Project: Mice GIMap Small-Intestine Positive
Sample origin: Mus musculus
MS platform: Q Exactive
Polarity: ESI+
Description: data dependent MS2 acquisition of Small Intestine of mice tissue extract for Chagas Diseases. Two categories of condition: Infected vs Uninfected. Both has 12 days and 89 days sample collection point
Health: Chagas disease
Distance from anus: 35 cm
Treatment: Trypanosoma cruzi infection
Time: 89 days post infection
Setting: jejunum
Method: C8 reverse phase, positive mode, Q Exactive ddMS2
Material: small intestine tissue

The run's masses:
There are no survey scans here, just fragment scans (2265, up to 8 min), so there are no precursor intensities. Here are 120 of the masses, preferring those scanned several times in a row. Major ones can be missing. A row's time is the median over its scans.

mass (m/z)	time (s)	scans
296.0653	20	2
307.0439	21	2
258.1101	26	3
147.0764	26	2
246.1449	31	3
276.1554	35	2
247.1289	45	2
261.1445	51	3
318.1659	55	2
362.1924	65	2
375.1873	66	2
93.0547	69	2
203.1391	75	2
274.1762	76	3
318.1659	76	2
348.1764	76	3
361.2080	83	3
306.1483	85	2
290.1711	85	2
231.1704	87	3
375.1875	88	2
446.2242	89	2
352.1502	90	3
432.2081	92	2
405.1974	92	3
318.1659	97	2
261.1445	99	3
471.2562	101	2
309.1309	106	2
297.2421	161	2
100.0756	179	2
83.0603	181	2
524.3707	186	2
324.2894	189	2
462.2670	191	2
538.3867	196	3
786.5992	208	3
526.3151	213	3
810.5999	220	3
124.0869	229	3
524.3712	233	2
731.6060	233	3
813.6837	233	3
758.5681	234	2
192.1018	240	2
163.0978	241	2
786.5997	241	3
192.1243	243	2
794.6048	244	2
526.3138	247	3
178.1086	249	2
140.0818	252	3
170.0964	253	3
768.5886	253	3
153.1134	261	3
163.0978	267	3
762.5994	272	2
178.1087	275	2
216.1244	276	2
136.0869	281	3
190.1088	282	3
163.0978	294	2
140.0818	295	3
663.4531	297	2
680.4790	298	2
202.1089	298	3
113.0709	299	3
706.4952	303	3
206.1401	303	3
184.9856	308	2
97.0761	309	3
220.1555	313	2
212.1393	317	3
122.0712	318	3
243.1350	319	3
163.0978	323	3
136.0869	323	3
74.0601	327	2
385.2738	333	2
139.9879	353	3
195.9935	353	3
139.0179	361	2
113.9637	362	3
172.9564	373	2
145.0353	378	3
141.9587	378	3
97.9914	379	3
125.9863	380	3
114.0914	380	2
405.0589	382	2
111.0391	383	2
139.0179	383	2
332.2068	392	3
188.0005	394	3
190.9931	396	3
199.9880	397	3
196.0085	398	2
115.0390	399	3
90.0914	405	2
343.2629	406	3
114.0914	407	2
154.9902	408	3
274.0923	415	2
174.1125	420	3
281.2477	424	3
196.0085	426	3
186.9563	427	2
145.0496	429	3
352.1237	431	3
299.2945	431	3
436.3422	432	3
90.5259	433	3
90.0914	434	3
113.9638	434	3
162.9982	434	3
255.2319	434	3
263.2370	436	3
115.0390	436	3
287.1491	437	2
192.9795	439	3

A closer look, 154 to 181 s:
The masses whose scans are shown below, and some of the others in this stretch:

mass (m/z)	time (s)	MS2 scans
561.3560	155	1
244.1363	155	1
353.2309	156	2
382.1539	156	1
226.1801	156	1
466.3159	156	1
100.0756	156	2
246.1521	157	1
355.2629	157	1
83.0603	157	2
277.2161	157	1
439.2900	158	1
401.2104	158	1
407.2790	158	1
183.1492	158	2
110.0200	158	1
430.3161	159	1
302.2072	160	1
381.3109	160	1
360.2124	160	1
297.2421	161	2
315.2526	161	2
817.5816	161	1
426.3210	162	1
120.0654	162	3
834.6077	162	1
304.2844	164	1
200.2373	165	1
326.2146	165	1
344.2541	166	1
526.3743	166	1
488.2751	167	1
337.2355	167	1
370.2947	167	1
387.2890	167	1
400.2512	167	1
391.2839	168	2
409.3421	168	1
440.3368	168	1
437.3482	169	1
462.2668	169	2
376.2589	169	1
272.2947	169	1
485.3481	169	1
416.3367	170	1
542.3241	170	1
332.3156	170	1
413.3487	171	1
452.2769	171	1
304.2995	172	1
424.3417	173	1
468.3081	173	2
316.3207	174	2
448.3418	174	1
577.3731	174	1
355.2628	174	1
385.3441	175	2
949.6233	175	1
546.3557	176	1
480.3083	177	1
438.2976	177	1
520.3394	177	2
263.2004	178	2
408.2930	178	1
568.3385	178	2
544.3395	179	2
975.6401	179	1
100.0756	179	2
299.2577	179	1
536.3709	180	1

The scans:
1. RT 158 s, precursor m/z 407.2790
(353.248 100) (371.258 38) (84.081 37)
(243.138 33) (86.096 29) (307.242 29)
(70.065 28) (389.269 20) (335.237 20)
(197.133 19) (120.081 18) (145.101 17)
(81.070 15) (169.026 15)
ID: Neutral losses: H2O to 389.269, 2 H2O to 371.258, 3 H2O to 353.248. Small ions: 145.101 C11H13+, 120.081 C8H10N+, 86.096 C5H12N+, 84.081 C5H10N+, 81.070 C6H9+, 70.065 C4H8N+. Often a marker: 120.081 (phenylalanine immonium), 86.096 (leucine or isoleucine immonium), 84.081 (lysine or pipecolate immonium); isomers are possible.

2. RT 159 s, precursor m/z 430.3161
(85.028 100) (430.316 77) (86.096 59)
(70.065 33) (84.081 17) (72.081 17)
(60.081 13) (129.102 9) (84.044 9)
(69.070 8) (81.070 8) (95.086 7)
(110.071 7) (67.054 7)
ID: acylcarnitine; CAR 16:1;O2; C23H43NO6; [M+H]+.
Peaks: 60.081 = C3H10N+; 67.054 = C5H7+; 69.070 = C5H9+; 70.065 = C4H8N+; 72.081 = C4H10N+; 81.070 = C6H9+; 84.044 = C4H6NO+; 84.081 = C5H10N+; 85.028 = C4H5O2+; 86.096 = C5H12N+; 95.086 = C7H11+; 430.316 = C23H44NO6+ precursor

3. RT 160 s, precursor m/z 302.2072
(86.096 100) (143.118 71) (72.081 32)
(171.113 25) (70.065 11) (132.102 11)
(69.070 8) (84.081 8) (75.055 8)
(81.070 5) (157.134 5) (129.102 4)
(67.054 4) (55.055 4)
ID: Ion C14H28N3O4+, likely [M+H]+ of C14H27N3O4; structure open.
Structure candidates for C14H27N3O4 [M+H]+, most likely first: Ala-Val-Ile, CCC(C)C(NC(=O)C(NC(=O)C(C)N)C(C)C)C(=O)O: 17%; Ala-Val-Leu, CC(C)CC(NC(=O)C(NC(=O)C(C)N)C(C)C)C(=O)O: 12%; other: 71%
Peaks: 55.055 = C4H7+; 67.054 = C5H7+; 69.070 = C5H9+; 70.065 = C4H8N+; 72.081 = C4H10N+; 75.055 = C2H7N2O+; 81.070 = C6H9+; 84.081 = C5H10N+; 86.096 = C5H12N+; 129.102 = C6H13N2O+; 132.102 = C6H14NO2+; 143.118 = C7H15N2O+; 157.134 = C8H17N2O+; 171.113 = C8H15N2O2+

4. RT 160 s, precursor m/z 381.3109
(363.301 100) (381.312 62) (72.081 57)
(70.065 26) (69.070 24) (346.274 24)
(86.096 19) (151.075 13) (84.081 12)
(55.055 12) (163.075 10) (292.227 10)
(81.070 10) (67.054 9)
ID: Best ion formula, uncertain: C22H41N2O3+.
Peaks: 55.055 = C4H7+; 67.054 = C5H7+; 69.070 = C5H9+; 70.065 = C4H8N+; 72.081 = C4H10N+; 81.070 = C6H9+; 84.081 = C5H10N+; 86.096 = C5H12N+; 151.075 = C9H11O2+; 163.075 = C10H11O2+; 292.227 = C18H30NO2+ (C4H11NO lost); 346.274 = C22H36NO2+ (H2O + NH3 lost); 363.301 = C22H39N2O2+ (H2O lost); 381.312 = C22H41N2O3+ precursor

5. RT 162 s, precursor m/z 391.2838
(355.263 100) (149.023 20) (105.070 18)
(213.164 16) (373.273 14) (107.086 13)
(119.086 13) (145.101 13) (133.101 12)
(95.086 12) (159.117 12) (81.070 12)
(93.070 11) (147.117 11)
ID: Putatively cholic acid (C24H40O5, [M+H-H2O]+): CC(CCC(=O)O)C1CCC2C3C(O)CC4CC(O)CCC4(C)C3CC(O)C12C. Compound class: Lipids and lipid-like molecules / Steroids and steroid derivatives.
Peaks: 81.070 = C6H9+; 93.070 = C7H9+; 95.086 = C7H11+; 105.070 = C8H9+; 107.086 = C8H11+; 119.086 = C9H11+; 133.101 = C10H13+; 145.101 = C11H13+; 147.117 = C11H15+; 159.117 = C12H15+; 213.164 = C16H21+; 355.263 = C24H35O2+ (2 H2O lost); 373.273 = C24H37O3+ (H2O lost)

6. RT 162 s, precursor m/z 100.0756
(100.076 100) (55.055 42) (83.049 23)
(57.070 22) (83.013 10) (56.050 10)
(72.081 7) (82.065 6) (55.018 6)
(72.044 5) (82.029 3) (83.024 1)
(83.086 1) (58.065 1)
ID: Composition C5H10NO+; not identified further.
Peaks: 55.018 = C3H3O+ (C2H7N lost); 55.055 = C4H7+ (CH3NO lost); 56.050 = C3H6N+ (C2H4O lost); 57.070 = C4H9+ (HNCO lost); 72.044 = C3H6NO+ (C2H4 lost); 72.081 = C4H10N+ (CO lost); 82.065 = C5H8N+ (H2O lost); 83.049 = C5H7O+ (NH3 lost); 100.076 = C5H10NO+ precursor

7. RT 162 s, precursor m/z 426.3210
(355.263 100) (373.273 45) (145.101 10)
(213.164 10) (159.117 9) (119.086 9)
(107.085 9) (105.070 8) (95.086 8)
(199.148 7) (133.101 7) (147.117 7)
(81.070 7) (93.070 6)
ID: [M+NH4]+ of cholic acid (C24H40O5); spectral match. C1CC(O)CC2CC(O)C3C(CC(O)C4(C)C(C(C)CCC(=O)O)CCC34)C12C. Belongs to Steroids and steroid derivatives.
Peaks: 81.070 = C6H9+; 93.070 = C7H9+; 95.086 = C7H11+; 105.070 = C8H9+; 107.085 = C8H11+; 119.086 = C9H11+; 133.101 = C10H13+; 145.101 = C11H13+; 147.117 = C11H15+; 159.117 = C12H15+; 199.148 = C15H19+; 213.164 = C16H21+; 355.263 = C24H35O2+; 373.273 = C24H37O3+ (2 H2O + NH3 lost)

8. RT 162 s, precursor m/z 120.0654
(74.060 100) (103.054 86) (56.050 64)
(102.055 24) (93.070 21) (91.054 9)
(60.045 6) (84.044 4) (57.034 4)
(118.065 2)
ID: Ion C4H10NO3+, likely [M+H]+ of C4H9NO3; structure open. Likely class: Carboxylic acids and derivatives.
Structure candidates for C4H9NO3 [M+H]+, most likely first: threonine, CC(O)C(N)C(=O)O: 44%; O=C(O)CNCCO: 7%; other: 49%
Peaks: 56.050 = C3H6N+ (CH2O2 + H2O lost); 60.045 = C2H6NO+ (C2H4O2 lost); 74.060 = C3H8NO+ (CH2O2 lost); 102.055 = C4H8NO2+ (H2O lost)

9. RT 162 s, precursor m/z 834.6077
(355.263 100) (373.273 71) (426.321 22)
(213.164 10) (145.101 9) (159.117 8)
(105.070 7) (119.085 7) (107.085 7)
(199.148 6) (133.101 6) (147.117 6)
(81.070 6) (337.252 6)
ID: Comes out with scan 7, and together they fit one molecule, C24H40O5, as [M+NH4]+ there and [2M+NH4]+ here. So this ion is probably C48H84NO10+.
Peaks: 81.070 = C6H9+; 105.070 = C8H9+; 107.085 = C8H11+; 119.085 = C9H11+; 133.101 = C10H13+; 145.101 = C11H13+; 147.117 = C11H15+; 159.117 = C12H15+; 199.148 = C15H19+; 213.164 = C16H21+; 337.252 = C24H33O+; 355.263 = C24H35O2+; 373.273 = C24H37O3+; 426.321 = C24H44NO5+

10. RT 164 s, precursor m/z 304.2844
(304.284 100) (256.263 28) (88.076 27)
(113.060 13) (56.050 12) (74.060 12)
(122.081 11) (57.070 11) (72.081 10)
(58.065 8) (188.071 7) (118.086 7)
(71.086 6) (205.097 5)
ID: Composition C17H38NO3+; not identified further. Likely class: Organonitrogen compounds.
Peaks: 56.050 = C3H6N+; 57.070 = C4H9+; 58.065 = C3H8N+; 71.086 = C5H11+; 72.081 = C4H10N+; 74.060 = C3H8NO+; 88.076 = C4H10NO+; 113.060 = C6H9O2+; 118.086 = C5H12NO2+; 122.081 = C4H12NO3+; 256.263 = C16H34NO+ (CH4O2 lost); 304.284 = C17H38NO3+ precursor

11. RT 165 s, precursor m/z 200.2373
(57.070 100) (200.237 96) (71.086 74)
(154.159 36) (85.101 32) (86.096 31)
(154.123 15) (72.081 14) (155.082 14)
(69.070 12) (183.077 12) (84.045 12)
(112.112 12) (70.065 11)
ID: Composition C13H30N+; not identified further. Likely class: Organonitrogen compounds.
Peaks: 57.070 = C4H9+; 69.070 = C5H9+; 71.086 = C5H11+; 72.081 = C4H10N+; 85.101 = C6H13+; 86.096 = C5H12N+; 200.237 = C13H30N+ precursor

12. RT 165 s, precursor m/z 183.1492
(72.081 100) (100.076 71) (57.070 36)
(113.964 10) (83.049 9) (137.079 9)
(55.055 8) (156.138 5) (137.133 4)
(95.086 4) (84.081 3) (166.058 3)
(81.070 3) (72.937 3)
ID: Composition C10H19N2O+; not identified further.
Peaks: 55.055 = C4H7+; 57.070 = C4H9+; 72.081 = C4H10N+; 83.049 = C5H7O+; 100.076 = C5H10NO+ (C5H9N lost); 156.138 = C9H18NO+ (HCN lost)

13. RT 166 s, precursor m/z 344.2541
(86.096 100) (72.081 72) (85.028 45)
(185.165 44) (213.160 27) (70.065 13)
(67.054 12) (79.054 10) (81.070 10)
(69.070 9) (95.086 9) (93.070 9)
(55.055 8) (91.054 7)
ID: Ion C17H34N3O4+, likely [M+H]+ of C17H33N3O4; structure open.
Peaks: 55.055 = C4H7+; 67.054 = C5H7+; 69.070 = C5H9+; 70.065 = C4H8N+; 72.081 = C4H10N+; 79.054 = C6H7+; 81.070 = C6H9+; 85.028 = C4H5O2+; 86.096 = C5H12N+; 91.054 = C7H7+; 93.070 = C7H9+; 95.086 = C7H11+; 185.165 = C10H21N2O+; 213.160 = C11H21N2O2+

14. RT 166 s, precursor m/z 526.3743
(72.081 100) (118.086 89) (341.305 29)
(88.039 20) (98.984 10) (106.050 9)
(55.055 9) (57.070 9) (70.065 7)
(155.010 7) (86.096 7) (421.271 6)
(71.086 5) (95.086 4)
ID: Composition C30H48N5O3+; not identified further. Another ion of the same compound would help confirm this.
Peaks: 55.055 = C4H7+; 57.070 = C4H9+; 70.065 = C4H8N+; 71.086 = C5H11+; 72.081 = C4H10N+; 86.096 = C5H12N+; 88.039 = C3H6NO2+; 95.086 = C7H11+; 106.050 = C3H8NO3+; 118.086 = C5H12NO2+; 341.305 = C21H41O3+

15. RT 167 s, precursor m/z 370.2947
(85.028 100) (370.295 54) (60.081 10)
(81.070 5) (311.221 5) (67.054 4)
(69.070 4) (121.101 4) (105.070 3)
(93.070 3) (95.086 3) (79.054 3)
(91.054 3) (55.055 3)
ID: Lipid: CAR 14:1 (C21H39NO4, [M+H]+).
Peaks: 60.081 = C3H10N+; 81.070 = C6H9+; 85.028 = C4H5O2+; 311.221 = C18H31O4+ (C3H9N lost); 370.295 = C21H40NO4+ precursor

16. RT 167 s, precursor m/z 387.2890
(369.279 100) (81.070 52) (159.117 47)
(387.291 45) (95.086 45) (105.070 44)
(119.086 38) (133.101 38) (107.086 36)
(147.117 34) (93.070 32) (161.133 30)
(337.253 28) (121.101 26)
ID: Composition C25H39O3+; not identified further. Likely class: Steroids and steroid derivatives.
Peaks: 81.070 = C6H9+; 93.070 = C7H9+; 95.086 = C7H11+; 105.070 = C8H9+; 107.086 = C8H11+; 119.086 = C9H11+; 121.101 = C9H13+; 133.101 = C10H13+; 147.117 = C11H15+; 159.117 = C12H15+; 161.133 = C12H17+; 337.253 = C24H33O+; 369.279 = C25H37O2+ (H2O lost); 387.291 = C25H39O3+ precursor

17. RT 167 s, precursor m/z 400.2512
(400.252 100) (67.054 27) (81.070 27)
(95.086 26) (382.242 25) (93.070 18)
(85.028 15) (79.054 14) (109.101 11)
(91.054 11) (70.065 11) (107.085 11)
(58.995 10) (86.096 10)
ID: Best ion formula, uncertain: C21H38NO4S+.
Peaks: 58.995 = C2H3S+; 67.054 = C5H7+; 70.065 = C4H8N+; 79.054 = C6H7+; 81.070 = C6H9+; 85.028 = C4H5O2+; 86.096 = C5H12N+; 91.054 = C7H7+; 93.070 = C7H9+; 95.086 = C7H11+; 107.085 = C8H11+; 109.101 = C8H13+; 382.242 = C21H36NO3S+ (H2O lost); 400.252 = C21H38NO4S+ precursor

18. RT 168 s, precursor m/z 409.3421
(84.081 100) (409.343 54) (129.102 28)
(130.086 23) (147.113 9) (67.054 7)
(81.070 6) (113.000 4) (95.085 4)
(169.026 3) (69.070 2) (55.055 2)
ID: Ion C24H45N2O3+, likely [M+H]+ of C24H44N2O3; structure open. Likely class: Carboxylic acids and derivatives.
Peaks: 67.054 = C5H7+; 81.070 = C6H9+; 84.081 = C5H10N+; 95.085 = C7H11+; 129.102 = C6H13N2O+; 130.086 = C6H12NO2+; 147.113 = C6H15N2O2+; 409.343 = C24H45N2O3+ precursor

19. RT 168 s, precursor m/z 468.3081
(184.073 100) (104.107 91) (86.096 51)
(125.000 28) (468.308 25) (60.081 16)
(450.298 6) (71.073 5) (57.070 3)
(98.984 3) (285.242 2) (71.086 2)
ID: Lipid: LPC 14:0 (C22H46NO7P, [M+H]+). Branching and the place of the chain on the backbone are not determined.
Peaks: 60.081 = C3H10N+; 86.096 = C5H12N+; 104.107 = C5H14NO+; 125.000 = C2H6O4P+; 184.073 = C5H15NO4P+; 450.298 = C22H45NO6P+ (H2O lost); 468.308 = C22H47NO7P+ precursor

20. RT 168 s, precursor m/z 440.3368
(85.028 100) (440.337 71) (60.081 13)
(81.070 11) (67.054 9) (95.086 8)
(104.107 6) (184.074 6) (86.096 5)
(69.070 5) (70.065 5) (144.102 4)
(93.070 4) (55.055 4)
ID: Lipid: CAR 18:2;O (C25H45NO5, [M+H]+). The places of the oxygens and of any double bond are not determined.
Peaks: 60.081 = C3H10N+; 67.054 = C5H7+; 69.070 = C5H9+; 70.065 = C4H8N+; 81.070 = C6H9+; 85.028 = C4H5O2+; 86.096 = C5H12N+; 93.070 = C7H9+; 95.086 = C7H11+; 104.107 = C5H14NO+; 144.102 = C7H14NO2+; 440.337 = C25H46NO5+ precursor

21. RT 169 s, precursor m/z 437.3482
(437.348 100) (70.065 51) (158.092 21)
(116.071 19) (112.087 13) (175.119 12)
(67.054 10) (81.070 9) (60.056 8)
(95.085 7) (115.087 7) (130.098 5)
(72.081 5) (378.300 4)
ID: Ion C24H45N4O3+, likely [M+H]+ of C24H44N4O3; structure open. Likely class: Carboxylic acids and derivatives.
Peaks: 67.054 = C5H7+; 70.065 = C4H8N+; 72.081 = C4H10N+; 81.070 = C6H9+; 95.085 = C7H11+; 112.087 = C5H10N3+; 115.087 = C5H11N2O+; 116.071 = C5H10NO2+; 130.098 = C5H12N3O+; 158.092 = C6H12N3O2+; 175.119 = C6H15N4O2+; 378.300 = C23H40NO3+ (CH5N3 lost); 437.348 = C24H45N4O3+ precursor

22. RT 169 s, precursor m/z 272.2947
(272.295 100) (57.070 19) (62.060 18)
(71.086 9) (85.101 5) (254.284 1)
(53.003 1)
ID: Ion C17H38NO+, likely [M+H]+ of C17H37NO; structure open.
Structure candidates for C17H37NO [M+H]+, most likely first: CCCCCCCCCCCCCC(C)NCCO (in silico): 12%; 2-pentadecoxyethanamine, CCCCCCCCCCCCCCCOCCN: 10%; other: 78%
Peaks: 57.070 = C4H9+; 62.060 = C2H8NO+; 71.086 = C5H11+; 85.101 = C6H13+; 254.284 = C17H36N+ (H2O lost); 272.295 = C17H38NO+ precursor

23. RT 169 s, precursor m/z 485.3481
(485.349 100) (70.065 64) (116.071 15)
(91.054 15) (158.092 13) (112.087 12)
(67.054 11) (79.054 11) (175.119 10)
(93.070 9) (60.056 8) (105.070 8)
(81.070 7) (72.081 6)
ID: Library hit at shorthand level: FA 22:6 amide of arginine | C28H44N4O3 | [M+H]+. Double-bond position and branching are not determined. Compound class: N-acyl amide.
Peaks: 67.054 = C5H7+; 70.065 = C4H8N+; 72.081 = C4H10N+; 79.054 = C6H7+; 81.070 = C6H9+; 91.054 = C7H7+; 93.070 = C7H9+; 105.070 = C8H9+; 112.087 = C5H10N3+; 116.071 = C5H10NO2+; 158.092 = C6H12N3O2+; 175.119 = C6H15N4O2+; 485.349 = C28H45N4O3+ precursor

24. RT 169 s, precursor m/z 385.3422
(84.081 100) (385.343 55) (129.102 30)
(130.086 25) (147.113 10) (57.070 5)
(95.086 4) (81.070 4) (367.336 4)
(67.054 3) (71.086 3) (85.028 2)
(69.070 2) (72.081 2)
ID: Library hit: Lys-C16:0; C22H44N2O3; [M+H]+; CCCCCCCCCCCCCCCC(=O)NC(CCCCN)C(=O)O. The spectrum does not separate it from CCCCCCCCCCCCCCCC(=O)NCCCCC(N)C(=O)O. (Organic acids and derivatives / Carboxylic acids and derivatives).
Peaks: 57.070 = C4H9+; 67.054 = C5H7+; 69.070 = C5H9+; 71.086 = C5H11+; 81.070 = C6H9+; 84.081 = C5H10N+; 95.086 = C7H11+; 129.102 = C6H13N2O+; 130.086 = C6H12NO2+; 147.113 = C6H15N2O2+; 385.343 = C22H45N2O3+ precursor

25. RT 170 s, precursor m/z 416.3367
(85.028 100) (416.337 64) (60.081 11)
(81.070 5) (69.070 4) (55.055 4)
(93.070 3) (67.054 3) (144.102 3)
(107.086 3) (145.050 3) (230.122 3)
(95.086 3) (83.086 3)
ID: CAR 16:0;O, C23H45NO5, [M+H]+; acylcarnitine by its class-specific fragments. The places of the oxygens and of any double bond are not determined.
Peaks: 60.081 = C3H10N+; 81.070 = C6H9+; 85.028 = C4H5O2+; 416.337 = C23H46NO5+ precursor

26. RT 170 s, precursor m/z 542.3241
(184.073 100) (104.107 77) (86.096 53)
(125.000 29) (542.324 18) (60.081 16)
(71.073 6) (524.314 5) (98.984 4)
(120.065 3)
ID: [M+H]+ of LPC 20:5, C28H48NO7P (rule-based lipid annotation).
Peaks: 60.081 = C3H10N+; 86.096 = C5H12N+; 98.984 = H4O4P+; 104.107 = C5H14NO+; 125.000 = C2H6O4P+; 184.073 = C5H15NO4P+; 524.314 = C28H47NO6P+ (H2O lost); 542.324 = C28H49NO7P+ precursor

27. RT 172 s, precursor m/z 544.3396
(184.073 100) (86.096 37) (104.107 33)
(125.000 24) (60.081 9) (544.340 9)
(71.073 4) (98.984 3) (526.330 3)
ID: Best ion formula, uncertain: C26H52NNaO7P+. Another ion of the same compound would help confirm this.
Peaks: 60.081 = C3H10N+; 86.096 = C5H12N+; 104.107 = C5H14NO+; 544.340 = C26H52NNaO7P+ precursor

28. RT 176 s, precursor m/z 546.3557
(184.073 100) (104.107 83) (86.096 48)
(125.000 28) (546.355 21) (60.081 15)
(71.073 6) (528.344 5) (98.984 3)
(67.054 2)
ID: Best ion formula, uncertain: C26H54NNaO7P+. Likely class: Glycerophospholipids. Another ion of the same compound would help confirm this.
Peaks: 60.081 = C3H10N+; 86.096 = C5H12N+; 104.107 = C5H14NO+; 528.344 = C26H52NNaO6P+ (H2O lost); 546.355 = C26H54NNaO7P+ precursor

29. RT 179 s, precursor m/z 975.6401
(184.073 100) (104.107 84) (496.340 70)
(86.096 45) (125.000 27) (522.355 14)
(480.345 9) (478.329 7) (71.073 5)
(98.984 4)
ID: Small ions: 104.107 C5H14NO+, 86.096 C5H12N+. Often a marker: 104.107 (choline); isomers are possible.

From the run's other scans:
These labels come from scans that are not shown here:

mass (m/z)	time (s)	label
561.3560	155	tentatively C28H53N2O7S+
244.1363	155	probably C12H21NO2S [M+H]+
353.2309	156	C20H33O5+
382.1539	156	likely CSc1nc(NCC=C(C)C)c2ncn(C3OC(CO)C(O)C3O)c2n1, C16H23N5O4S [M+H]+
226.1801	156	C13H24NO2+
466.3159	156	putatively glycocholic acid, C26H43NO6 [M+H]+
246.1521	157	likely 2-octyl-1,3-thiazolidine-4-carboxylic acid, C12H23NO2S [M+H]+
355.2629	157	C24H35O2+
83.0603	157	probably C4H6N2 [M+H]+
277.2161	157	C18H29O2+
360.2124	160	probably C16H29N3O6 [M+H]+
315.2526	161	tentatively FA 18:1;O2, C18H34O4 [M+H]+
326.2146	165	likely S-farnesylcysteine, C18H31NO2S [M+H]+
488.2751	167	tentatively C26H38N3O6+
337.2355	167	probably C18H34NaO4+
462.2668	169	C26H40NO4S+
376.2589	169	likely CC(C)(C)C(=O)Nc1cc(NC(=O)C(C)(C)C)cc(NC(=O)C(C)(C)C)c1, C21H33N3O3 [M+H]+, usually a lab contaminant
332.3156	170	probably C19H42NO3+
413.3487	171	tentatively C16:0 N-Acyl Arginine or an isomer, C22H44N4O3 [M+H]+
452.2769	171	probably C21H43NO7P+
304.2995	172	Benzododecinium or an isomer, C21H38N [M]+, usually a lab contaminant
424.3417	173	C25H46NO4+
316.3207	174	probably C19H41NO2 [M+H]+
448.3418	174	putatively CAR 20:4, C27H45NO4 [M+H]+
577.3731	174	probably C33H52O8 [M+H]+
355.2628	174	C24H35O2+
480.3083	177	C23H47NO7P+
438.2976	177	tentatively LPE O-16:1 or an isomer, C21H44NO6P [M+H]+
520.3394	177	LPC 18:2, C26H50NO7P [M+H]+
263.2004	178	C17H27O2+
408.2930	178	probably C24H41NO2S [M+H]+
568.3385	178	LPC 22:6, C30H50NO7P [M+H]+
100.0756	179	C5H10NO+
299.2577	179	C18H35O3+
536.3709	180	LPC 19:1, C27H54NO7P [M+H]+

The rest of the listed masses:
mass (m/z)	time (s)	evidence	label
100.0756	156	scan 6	C5H10NO+
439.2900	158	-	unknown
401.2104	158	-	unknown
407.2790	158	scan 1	unknown
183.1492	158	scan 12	C10H19N2O+
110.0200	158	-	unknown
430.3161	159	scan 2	CAR 16:1;O2, C23H43NO6 [M+H]+
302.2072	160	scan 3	probably C14H27N3O4 [M+H]+
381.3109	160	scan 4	tentatively C22H41N2O3+
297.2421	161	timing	probably [M+H-H2O]+ of the molecule that gives 315.2526 (tentatively FA 18:1;O2)
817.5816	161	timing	probably [2M+H]+ of the molecule that gives 426.3210 (putatively cholic acid)
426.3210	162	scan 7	putatively cholic acid, C24H40O5 [M+NH4]+
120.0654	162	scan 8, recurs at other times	probably C4H9NO3 [M+H]+ (perhaps background, or a peak's tail)
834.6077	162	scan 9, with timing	probably [2M+NH4]+ of the molecule that gives 426.3210 (putatively cholic acid)
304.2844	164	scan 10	C17H38NO3+
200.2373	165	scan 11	C13H30N+
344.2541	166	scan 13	probably C17H33N3O4 [M+H]+
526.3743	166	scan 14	probably C30H48N5O3+
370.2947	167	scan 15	CAR 14:1, C21H39NO4 [M+H]+
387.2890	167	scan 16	C25H39O3+
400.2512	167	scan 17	tentatively C21H38NO4S+
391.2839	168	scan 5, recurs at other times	putatively cholic acid, C24H40O5 [M+H-H2O]+ (perhaps background, or a peak's tail)
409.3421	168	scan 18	probably C24H44N2O3 [M+H]+
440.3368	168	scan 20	CAR 18:2;O, C25H45NO5 [M+H]+
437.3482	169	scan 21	probably C24H44N4O3 [M+H]+
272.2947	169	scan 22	probably C17H37NO [M+H]+
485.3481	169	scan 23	putatively FA 22:6 amide of arginine, C28H44N4O3 [M+H]+
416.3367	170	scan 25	CAR 16:0;O, C23H45NO5 [M+H]+
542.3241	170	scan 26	LPC 20:5, C28H48NO7P [M+H]+
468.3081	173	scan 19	LPC 14:0, C22H46NO7P [M+H]+
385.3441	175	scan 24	putatively Lys-C16:0 or an isomer, C22H44N2O3 [M+H]+
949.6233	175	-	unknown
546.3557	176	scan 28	tentatively C26H54NNaO7P+
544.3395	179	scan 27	tentatively C26H52NNaO7P+
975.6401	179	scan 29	unknown

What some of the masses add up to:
- At 161 s, 2 masses probably come from one molecule, tentatively FA 18:1;O2 (C18H34O4): 315.2526 [M+H]+ and 297.2421 [M+H-H2O]+.
- At 162 s, 3 masses probably come from one molecule, putatively cholic acid (C24H40O5): 426.3210 [M+NH4]+, 817.5816 [2M+H]+ and 834.6077 [2M+NH4]+.